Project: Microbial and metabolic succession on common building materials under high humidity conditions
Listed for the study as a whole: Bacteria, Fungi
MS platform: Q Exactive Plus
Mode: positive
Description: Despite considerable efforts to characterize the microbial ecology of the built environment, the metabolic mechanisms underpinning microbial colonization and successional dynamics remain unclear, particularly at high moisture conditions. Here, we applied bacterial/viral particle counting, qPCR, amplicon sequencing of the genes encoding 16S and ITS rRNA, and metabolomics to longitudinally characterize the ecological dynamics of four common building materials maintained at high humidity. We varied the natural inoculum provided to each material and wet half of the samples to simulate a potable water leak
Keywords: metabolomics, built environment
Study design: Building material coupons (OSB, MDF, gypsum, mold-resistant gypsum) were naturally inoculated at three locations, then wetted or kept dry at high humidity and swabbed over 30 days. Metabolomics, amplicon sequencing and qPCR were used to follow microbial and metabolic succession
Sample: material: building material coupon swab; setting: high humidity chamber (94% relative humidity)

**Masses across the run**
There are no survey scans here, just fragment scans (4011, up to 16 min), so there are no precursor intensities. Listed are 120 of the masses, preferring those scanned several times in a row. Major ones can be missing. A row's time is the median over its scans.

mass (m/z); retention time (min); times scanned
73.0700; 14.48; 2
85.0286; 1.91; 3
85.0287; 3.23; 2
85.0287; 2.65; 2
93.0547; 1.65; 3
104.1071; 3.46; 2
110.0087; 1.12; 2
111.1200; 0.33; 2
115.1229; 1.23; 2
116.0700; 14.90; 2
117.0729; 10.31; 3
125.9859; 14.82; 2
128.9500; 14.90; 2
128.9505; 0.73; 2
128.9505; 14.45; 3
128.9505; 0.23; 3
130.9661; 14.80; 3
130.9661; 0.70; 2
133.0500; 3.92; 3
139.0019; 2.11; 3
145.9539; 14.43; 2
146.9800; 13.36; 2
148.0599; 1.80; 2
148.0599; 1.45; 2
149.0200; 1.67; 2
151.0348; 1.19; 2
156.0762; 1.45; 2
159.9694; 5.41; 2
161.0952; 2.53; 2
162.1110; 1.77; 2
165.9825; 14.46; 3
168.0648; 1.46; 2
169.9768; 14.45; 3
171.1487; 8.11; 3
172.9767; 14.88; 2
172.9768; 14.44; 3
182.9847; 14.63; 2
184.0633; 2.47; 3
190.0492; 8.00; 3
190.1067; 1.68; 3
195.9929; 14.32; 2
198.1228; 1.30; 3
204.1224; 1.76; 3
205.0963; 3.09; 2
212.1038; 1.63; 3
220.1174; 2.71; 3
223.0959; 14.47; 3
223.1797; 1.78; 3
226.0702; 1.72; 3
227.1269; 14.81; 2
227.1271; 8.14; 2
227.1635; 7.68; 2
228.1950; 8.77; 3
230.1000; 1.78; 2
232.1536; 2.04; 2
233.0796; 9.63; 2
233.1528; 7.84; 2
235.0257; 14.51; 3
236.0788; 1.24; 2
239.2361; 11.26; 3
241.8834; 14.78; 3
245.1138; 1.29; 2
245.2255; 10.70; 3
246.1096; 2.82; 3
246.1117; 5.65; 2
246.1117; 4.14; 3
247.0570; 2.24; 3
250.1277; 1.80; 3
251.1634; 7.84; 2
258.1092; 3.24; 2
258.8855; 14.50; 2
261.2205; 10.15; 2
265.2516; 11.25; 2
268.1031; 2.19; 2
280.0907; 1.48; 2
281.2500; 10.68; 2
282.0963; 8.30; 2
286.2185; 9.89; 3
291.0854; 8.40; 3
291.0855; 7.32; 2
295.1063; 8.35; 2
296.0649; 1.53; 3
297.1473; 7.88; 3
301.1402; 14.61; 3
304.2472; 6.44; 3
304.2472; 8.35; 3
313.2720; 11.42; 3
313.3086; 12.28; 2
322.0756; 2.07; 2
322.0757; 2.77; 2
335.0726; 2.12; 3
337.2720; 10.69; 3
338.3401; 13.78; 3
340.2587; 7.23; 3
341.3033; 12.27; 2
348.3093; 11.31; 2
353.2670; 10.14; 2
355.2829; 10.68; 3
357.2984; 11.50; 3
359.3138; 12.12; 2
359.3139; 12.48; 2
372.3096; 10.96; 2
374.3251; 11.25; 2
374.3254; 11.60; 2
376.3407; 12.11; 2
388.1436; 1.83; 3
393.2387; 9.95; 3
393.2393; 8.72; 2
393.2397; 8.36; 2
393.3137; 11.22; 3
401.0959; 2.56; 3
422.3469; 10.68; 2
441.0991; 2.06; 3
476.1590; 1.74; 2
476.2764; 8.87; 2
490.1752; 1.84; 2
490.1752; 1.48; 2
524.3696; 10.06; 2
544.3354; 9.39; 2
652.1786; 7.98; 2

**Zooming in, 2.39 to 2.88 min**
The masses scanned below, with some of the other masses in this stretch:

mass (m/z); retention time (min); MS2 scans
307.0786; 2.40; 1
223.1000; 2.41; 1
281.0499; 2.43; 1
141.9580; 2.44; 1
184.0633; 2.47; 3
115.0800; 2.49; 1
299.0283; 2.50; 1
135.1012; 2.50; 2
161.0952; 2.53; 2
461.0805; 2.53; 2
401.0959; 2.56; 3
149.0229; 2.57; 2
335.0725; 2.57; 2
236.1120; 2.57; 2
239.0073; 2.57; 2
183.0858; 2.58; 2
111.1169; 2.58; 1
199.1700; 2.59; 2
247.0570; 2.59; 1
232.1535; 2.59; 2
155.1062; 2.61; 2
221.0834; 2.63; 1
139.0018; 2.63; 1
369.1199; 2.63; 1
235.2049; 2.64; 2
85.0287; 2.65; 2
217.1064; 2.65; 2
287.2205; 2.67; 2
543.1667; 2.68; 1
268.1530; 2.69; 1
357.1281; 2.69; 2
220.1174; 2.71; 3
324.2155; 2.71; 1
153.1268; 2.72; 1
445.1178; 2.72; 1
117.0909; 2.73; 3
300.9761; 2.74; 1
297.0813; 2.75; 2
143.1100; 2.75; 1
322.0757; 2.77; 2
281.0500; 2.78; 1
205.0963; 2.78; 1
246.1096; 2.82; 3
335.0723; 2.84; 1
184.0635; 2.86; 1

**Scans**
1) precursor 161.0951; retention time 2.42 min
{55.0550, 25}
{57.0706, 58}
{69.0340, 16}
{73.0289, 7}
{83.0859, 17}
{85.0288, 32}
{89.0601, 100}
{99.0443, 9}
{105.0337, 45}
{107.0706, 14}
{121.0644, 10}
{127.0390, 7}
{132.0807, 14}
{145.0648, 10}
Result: Mass differences fit C4H8 to 105.0337. By mass alone: 132.0807 C9H10N+, 83.0859 C6H11+, 69.0340 C4H5O+, 57.0706 C4H9+, 55.0550 C4H7+. Formula: undetermined. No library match.

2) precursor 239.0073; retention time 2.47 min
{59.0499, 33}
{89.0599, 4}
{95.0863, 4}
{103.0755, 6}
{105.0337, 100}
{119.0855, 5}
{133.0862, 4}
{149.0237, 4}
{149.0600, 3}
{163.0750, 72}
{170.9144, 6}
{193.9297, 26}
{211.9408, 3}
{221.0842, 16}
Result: Ion formula probably C5H13KO6P+. Another ion of the same compound would help confirm this. Some main peaks are unassigned, so the spectrum may be mixed.

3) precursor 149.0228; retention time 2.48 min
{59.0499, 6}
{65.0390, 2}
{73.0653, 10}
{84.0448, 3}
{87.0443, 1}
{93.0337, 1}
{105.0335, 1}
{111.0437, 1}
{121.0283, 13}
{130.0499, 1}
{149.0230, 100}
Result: Composition C8H5O3+; not identified further.

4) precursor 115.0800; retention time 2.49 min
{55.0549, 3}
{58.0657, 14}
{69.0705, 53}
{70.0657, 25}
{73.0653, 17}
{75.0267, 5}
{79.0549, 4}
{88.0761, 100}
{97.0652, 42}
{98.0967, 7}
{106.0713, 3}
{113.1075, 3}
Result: Formula: undetermined. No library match.

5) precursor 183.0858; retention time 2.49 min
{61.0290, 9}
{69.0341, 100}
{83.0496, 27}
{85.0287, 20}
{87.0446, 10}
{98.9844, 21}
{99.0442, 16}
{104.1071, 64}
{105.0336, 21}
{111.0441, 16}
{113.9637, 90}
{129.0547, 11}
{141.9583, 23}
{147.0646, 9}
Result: [M+H]+ of C6H14O6; a weak lead is Mannitol, OCC(O)C(O)C(O)C(O)CO or something close to it. Some main peaks are unassigned, so the spectrum may be mixed.

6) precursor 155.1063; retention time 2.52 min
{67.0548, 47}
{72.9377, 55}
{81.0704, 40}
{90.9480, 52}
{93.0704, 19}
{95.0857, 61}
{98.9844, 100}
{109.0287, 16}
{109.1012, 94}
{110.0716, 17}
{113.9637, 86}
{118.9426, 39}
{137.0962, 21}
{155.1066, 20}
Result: C9H15O2+; most likely C9H14O2 as [M+H]+. No structure assigned.

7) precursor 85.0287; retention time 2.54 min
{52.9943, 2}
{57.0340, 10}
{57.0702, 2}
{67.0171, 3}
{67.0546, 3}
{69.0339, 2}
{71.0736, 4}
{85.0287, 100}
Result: C4H5O2+; most likely C4H4O2 as [M+H]+. No structure assigned. Confidence 0.78.
Assigned peaks: 85.0287 = C4H5O2+ (precursor) | 67.0171 = C4H3O+ loss of H2O | 57.0340 = C3H5O+ loss of CO

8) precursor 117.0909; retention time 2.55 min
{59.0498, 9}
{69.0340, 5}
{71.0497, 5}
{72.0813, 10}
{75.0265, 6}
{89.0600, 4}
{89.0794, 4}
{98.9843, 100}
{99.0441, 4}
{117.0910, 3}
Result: C6H13O2+; most likely C6H12O2 as [M+H]+. No structure assigned. Some main peaks are unassigned, so the spectrum may be mixed.

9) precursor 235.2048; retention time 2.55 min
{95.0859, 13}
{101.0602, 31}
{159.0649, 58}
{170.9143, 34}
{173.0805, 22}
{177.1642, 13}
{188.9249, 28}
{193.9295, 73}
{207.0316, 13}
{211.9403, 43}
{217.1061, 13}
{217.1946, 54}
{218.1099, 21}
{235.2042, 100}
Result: Mass differences fit H2O to 217.1946. By mass alone: 95.0859 C7H11+. Formula: undetermined. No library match.

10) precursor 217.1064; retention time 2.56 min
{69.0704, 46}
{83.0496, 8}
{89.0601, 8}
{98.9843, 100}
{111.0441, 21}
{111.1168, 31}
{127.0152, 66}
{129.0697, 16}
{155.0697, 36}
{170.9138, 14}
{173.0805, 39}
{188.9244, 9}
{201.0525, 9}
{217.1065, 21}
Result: Composition C10H17O5+; not identified further. This scan alone may not settle the call.

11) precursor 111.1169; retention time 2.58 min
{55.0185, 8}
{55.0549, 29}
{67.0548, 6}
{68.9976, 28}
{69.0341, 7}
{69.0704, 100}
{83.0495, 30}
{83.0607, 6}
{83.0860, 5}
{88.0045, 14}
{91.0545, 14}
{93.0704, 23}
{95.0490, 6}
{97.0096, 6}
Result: Ion formula probably C8H15+. May be an in-source fragment. Confidence 0.82.
Assigned peaks: 83.0860 = C6H11+ loss of C2H4 | 69.0704 = C5H9+ loss of C3H6 | 67.0548 = C5H7+ loss of C3H8 | 55.0549 = C4H7+ loss of C4H8

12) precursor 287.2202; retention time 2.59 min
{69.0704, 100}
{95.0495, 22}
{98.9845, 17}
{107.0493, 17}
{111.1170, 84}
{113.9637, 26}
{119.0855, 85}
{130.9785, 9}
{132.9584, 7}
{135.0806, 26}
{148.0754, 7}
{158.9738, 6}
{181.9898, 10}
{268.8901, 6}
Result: Likely 2,2,4-Trimethyl-1,3-pentadienol diisobutyrate, CC(C)C(=O)OCC(C)(C)C(OC(=O)C(C)C)C(C)C (C16H30O4, [M+H]+). Confidence 0.81. Likely class: Carboxylic acids and derivatives.
Possible structures for C16H30O4 [M+H]+ (probability): 0.81 2,2,4-Trimethyl-1,3-pentadienol diisobutyrate, CC(C)C(=O)OCC(C)(C)C(OC(=O)C(C)C)C(C)C | 0.19 not listed
Assigned peaks: 135.0806 = C9H11O+ | 119.0855 = C9H11+ | 111.1170 = C8H15+ | 107.0493 = C7H7O+ | 95.0495 = C6H7O+ | 69.0704 = C5H9+

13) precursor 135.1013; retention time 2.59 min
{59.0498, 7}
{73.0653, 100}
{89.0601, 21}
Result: Likely 2-(2-Ethoxyethoxy)ethanol, CCOCCOCCO (C6H14O3, [M+H]+). Confidence 0.80. Likely class: Organooxygen compounds.
Possible structures for C6H14O3 [M+H]+ (probability): 0.80 2-(2-Ethoxyethoxy)ethanol, CCOCCOCCO | 0.20 not listed
Assigned peaks: 89.0601 = C4H9O2+ loss of C2H6O | 73.0653 = C4H9O+ from *CCOCC | 59.0498 = C3H7O+ loss of C3H8O2

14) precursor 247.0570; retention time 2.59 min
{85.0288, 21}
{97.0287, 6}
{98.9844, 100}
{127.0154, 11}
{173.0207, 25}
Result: [M+H]+ of C6H15O8P; best candidate, uncertain: glycero-3-phospho-(1'-glycerol), O=P(O)(OCC(O)CO)OCC(O)CO. Confidence 0.53.
Possible structures for C6H15O8P [M+H]+ (probability): 0.53 glycero-3-phospho-(1'-glycerol), O=P(O)(OCC(O)CO)OCC(O)CO | 0.07 bis(1,3-dihydroxypropan-2-yl) hydrogen phosphate, O=P(O)(OC(CO)CO)OC(CO)CO | 0.04 O=P(O)(OCC(O)CO)OC(CO)CO | 0.36 not listed
Assigned peaks: 173.0207 = C3H10O6P+ loss of C3H6O2 | 127.0154 = C2H8O4P+ | 98.9844 = H4O4P+ | 97.0287 = C5H5O2+ | 85.0288 = C4H5O2+

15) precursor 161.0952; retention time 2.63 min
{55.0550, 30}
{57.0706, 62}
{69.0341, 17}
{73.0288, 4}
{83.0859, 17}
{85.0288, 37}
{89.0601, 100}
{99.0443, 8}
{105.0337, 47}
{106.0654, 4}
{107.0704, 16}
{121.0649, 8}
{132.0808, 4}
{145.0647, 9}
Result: Ion formula probably C11H13O+. May be an in-source fragment.

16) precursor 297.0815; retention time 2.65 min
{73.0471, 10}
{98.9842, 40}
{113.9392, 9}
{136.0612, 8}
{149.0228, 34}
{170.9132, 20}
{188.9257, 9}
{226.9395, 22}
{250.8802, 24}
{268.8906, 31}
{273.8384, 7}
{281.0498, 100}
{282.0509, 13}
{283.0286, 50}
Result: Formula: undetermined. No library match.

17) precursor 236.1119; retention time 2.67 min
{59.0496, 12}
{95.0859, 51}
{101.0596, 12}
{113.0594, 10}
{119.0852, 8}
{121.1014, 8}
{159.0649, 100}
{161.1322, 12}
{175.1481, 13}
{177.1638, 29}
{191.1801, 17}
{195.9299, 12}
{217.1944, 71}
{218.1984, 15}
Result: [M+NH4]+ of C9H14O6; best candidate, uncertain: triacetin, CC(=O)OCC(COC(C)=O)OC(C)=O. Confidence 0.51.
Possible structures for C9H14O6 [M+NH4]+ (probability): 0.51 triacetin, CC(=O)OCC(COC(C)=O)OC(C)=O | 0.15 1,1-diacetyloxypropan-2-yl acetate, CC(=O)OC(C)C(OC(C)=O)OC(C)=O | 0.34 not listed
Assigned peaks: 159.0649 = C7H11O4+ loss of C2H7NO2 | 113.0594 = C6H9O2+ | 101.0596 = C5H9O2+ | 95.0859 = C7H11+ | 59.0496 = C3H7O+

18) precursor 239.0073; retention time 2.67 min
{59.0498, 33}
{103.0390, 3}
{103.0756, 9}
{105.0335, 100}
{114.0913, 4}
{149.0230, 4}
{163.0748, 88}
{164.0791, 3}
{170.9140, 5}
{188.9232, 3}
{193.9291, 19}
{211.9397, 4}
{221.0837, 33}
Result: By mass alone: 59.0498 C3H7O+. Formula: undetermined. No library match.

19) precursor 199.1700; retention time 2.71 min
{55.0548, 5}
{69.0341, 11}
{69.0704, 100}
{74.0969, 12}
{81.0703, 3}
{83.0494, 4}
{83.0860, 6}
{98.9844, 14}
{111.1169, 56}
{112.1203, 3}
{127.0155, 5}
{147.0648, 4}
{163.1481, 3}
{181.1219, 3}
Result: C12H23O2+; most likely C12H22O2 as [M+H]+. No structure assigned. Confidence 0.79.
Assigned peaks: 111.1169 = C8H15+ loss of C4H8O2 | 83.0860 = C6H11+ | 69.0704 = C5H9+ | 69.0341 = C4H5O+ | 55.0548 = C4H7+

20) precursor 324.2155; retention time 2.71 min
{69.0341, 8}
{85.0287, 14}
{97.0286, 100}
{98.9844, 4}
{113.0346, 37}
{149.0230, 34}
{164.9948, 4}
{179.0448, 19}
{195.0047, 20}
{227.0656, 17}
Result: [M+NH4]+ of C18H26O4; a weak lead is Dipentyl phthalate, CCCCCOC(=O)c1ccccc1C(=O)OCCCCC or something close to it. Confidence 0.64. Likely class: Benzene and substituted derivatives.
Possible structures for C18H26O4 [M+NH4]+ (probability): 0.37 Dipentyl phthalate, CCCCCOC(=O)c1ccccc1C(=O)OCCCCC | 0.06 Monoisodecyl phthalate, CC(C)CCCCCCCOC(=O)c1ccccc1C(=O)O | 0.05 Diisopentyl phthalate, CC(C)CCOC(=O)c1ccccc1C(=O)OCCC(C)C | 0.04 CCC(C)COC(=O)c1ccccc1C(=O)OCC(C)CC | 0.48 not listed
Assigned peaks: 149.0230 = C8H5O3+ | 97.0286 = C5H5O2+ | 85.0287 = C4H5O2+ | 69.0341 = C4H5O+

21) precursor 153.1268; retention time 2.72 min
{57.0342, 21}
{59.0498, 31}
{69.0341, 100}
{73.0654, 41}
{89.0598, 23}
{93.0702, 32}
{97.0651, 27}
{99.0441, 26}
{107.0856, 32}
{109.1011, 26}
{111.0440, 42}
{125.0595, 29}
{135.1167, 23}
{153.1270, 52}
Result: C10H17O+; most likely C10H16O as [M+H]+. No structure assigned. Confidence 0.74.
Possible structures for C10H16O [M+H]+ (probability): 0.06 1(7),8-p-Menthadien-2-ol, C=C1CCC(C(=C)C)CC1O | 0.06 Myrtenol, CC1(C)C2CC=C(CO)C1C2 | 0.06 Verbenol, CC1=CC(O)C2CC1C2(C)C | 0.06 Pinocarveol, C=C1C(O)CC2CC1C2(C)C | 0.76 not listed
Assigned peaks: 153.1270 = C10H17O+ (precursor) | 135.1167 = C10H15+ loss of H2O | 109.1011 = C8H13+ loss of C2H4O | 107.0856 = C8H11+ loss of C2H6O | 97.0651 = C6H9O+ loss of C4H8 | 93.0702 = C7H9+ loss of C3H8O | 73.0654 = C4H9O+ loss of C6H8 | 69.0341 = C4H5O+ loss of C6H12 | 59.0498 = C3H7O+ loss of C7H10 | 57.0342 = C3H5O+ loss of C7H12

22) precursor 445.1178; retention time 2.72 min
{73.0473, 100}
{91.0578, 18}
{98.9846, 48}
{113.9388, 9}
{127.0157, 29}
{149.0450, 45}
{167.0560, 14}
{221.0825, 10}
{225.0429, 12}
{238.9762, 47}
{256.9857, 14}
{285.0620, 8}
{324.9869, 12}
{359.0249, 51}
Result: Likely siloxane background ion. Confidence 0.56.

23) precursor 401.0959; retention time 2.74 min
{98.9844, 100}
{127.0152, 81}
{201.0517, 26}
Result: Ion formula probably C10H27O12P2+. Confidence 0.81.
Assigned peaks: 201.0517 = C5H14O6P+ | 127.0152 = C2H8O4P+ | 98.9844 = H4O4P+

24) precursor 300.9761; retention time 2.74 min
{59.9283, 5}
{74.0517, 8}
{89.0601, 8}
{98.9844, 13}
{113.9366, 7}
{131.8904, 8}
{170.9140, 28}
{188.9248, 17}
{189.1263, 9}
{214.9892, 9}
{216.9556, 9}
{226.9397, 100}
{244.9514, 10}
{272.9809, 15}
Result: Likely inorganic or metal-containing ion. Confidence 0.80.

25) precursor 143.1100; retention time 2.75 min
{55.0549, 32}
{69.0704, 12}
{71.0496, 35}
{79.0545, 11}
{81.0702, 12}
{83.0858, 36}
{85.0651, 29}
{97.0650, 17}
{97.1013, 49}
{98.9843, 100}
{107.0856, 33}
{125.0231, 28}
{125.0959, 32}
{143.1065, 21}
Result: Formula: undetermined. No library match.

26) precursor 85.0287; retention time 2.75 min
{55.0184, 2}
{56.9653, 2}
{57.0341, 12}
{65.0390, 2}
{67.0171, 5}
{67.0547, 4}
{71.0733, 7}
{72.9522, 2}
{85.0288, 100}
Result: C4H5O2+; most likely C4H4O2 as [M+H]+. No structure assigned. Confidence 0.80.
Assigned peaks: 85.0288 = C4H5O2+ (precursor) | 67.0171 = C4H3O+ loss of H2O | 57.0341 = C3H5O+ loss of CO | 55.0184 = C3H3O+ loss of CH2O

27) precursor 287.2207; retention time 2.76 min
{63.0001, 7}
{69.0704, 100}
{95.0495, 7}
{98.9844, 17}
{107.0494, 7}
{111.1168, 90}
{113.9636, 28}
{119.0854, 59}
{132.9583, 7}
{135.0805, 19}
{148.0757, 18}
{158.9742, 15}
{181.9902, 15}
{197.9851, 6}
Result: Likely 2,2,4-Trimethyl-1,3-pentadienol diisobutyrate, CC(C)C(=O)OCC(C)(C)C(OC(=O)C(C)C)C(C)C (C16H30O4, [M+H]+). Confidence 0.80. Likely class: Carboxylic acids and derivatives.
Possible structures for C16H30O4 [M+H]+ (probability): 0.80 2,2,4-Trimethyl-1,3-pentadienol diisobutyrate, CC(C)C(=O)OCC(C)(C)C(OC(=O)C(C)C)C(C)C | 0.20 not listed
Assigned peaks: 135.0805 = C9H11O+ | 119.0854 = C9H11+ | 111.1168 = C8H15+ | 107.0494 = C7H7O+ | 95.0495 = C6H7O+ | 69.0704 = C5H9+

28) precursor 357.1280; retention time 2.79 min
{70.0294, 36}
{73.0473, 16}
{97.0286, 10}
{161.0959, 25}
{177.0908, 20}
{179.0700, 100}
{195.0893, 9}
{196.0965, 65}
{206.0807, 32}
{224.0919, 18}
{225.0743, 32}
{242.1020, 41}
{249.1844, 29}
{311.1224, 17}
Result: Ion formula probably C15H21N2O8+. Confidence 0.83.
Assigned peaks: 311.1224 = C14H19N2O6+ loss of CH2O2 | 242.1020 = C11H16NO5+ | 224.0919 = C11H14NO4+ | 206.0807 = C11H12NO3+ | 196.0965 = C10H14NO3+ | 179.0700 = C10H11O3+ | 177.0908 = C11H13O2+ | 161.0959 = C11H13O+ | 97.0286 = C5H5O2+ | 70.0294 = C3H4NO+

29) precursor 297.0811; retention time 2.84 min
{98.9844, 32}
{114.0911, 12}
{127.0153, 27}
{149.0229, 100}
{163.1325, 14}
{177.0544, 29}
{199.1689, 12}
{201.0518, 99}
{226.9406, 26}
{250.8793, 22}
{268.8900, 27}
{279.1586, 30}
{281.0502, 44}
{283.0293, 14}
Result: Formula: undetermined. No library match.

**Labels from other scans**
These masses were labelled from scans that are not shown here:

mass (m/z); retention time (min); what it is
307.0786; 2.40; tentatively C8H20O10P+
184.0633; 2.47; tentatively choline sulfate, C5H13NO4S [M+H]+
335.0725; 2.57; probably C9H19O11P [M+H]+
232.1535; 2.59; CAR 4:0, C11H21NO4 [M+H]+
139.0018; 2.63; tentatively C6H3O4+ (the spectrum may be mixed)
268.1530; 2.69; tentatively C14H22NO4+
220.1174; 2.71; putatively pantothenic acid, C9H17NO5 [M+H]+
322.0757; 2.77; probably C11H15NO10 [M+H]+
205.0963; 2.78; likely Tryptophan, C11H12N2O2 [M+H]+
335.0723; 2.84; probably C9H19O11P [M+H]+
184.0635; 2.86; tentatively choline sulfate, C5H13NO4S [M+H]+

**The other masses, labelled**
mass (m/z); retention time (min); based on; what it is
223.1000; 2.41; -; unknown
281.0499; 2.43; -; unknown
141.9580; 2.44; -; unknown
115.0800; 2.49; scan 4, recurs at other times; unknown (perhaps background, or a peak's tail)
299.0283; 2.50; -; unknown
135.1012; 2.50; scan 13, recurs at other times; likely 2-(2-Ethoxyethoxy)ethanol, C6H14O3 [M+H]+, usually a lab contaminant (perhaps background, or a peak's tail)
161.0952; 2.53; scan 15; tentatively C11H13O+
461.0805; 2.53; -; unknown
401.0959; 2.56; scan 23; tentatively C10H27O12P2+
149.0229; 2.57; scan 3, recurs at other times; probably C8H5O3+ (perhaps background, or a peak's tail)
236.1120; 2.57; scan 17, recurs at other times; tentatively triacetin, C9H14O6 [M+NH4]+ (perhaps background, or a peak's tail)
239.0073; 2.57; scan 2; tentatively C5H13KO6P+ (the spectrum may be mixed)
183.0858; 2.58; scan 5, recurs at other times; tentatively Mannitol or an isomer, C6H14O6 [M+H]+ (the spectrum may be mixed) (perhaps background, or a peak's tail)
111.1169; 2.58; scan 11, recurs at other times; tentatively C8H15+ (perhaps background, or a peak's tail)
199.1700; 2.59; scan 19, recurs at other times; probably C12H22O2 [M+H]+ (perhaps background, or a peak's tail)
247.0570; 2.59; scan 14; tentatively glycero-3-phospho-(1'-glycerol), C6H15O8P [M+H]+
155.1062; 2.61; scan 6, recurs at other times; probably C9H14O2 [M+H]+ (perhaps background, or a peak's tail)
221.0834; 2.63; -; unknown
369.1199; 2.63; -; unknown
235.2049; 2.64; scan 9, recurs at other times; unknown (perhaps background, or a peak's tail)
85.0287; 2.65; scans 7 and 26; probably C4H4O2 [M+H]+
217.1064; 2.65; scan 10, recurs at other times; probably C10H17O5+ (perhaps background, or a peak's tail)
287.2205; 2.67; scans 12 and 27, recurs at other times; likely 2,2,4-Trimethyl-1,3-pentadienol diisobutyrate, C16H30O4 [M+H]+, usually a lab contaminant (perhaps background, or a peak's tail)
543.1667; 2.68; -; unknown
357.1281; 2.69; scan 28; tentatively C15H21N2O8+
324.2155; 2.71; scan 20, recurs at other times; tentatively Dipentyl phthalate or an isomer, C18H26O4 [M+NH4]+, usually a lab contaminant (perhaps background, or a peak's tail)
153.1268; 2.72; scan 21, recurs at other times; probably C10H16O [M+H]+ (perhaps background, or a peak's tail)
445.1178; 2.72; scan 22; probably a siloxane background ion
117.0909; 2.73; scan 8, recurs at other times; probably C6H12O2 [M+H]+ (the spectrum may be mixed) (perhaps background, or a peak's tail)
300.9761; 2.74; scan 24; probably an inorganic or metal-containing ion
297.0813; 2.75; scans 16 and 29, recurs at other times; unknown (perhaps background, or a peak's tail)
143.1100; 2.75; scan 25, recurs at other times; unknown (perhaps background, or a peak's tail)
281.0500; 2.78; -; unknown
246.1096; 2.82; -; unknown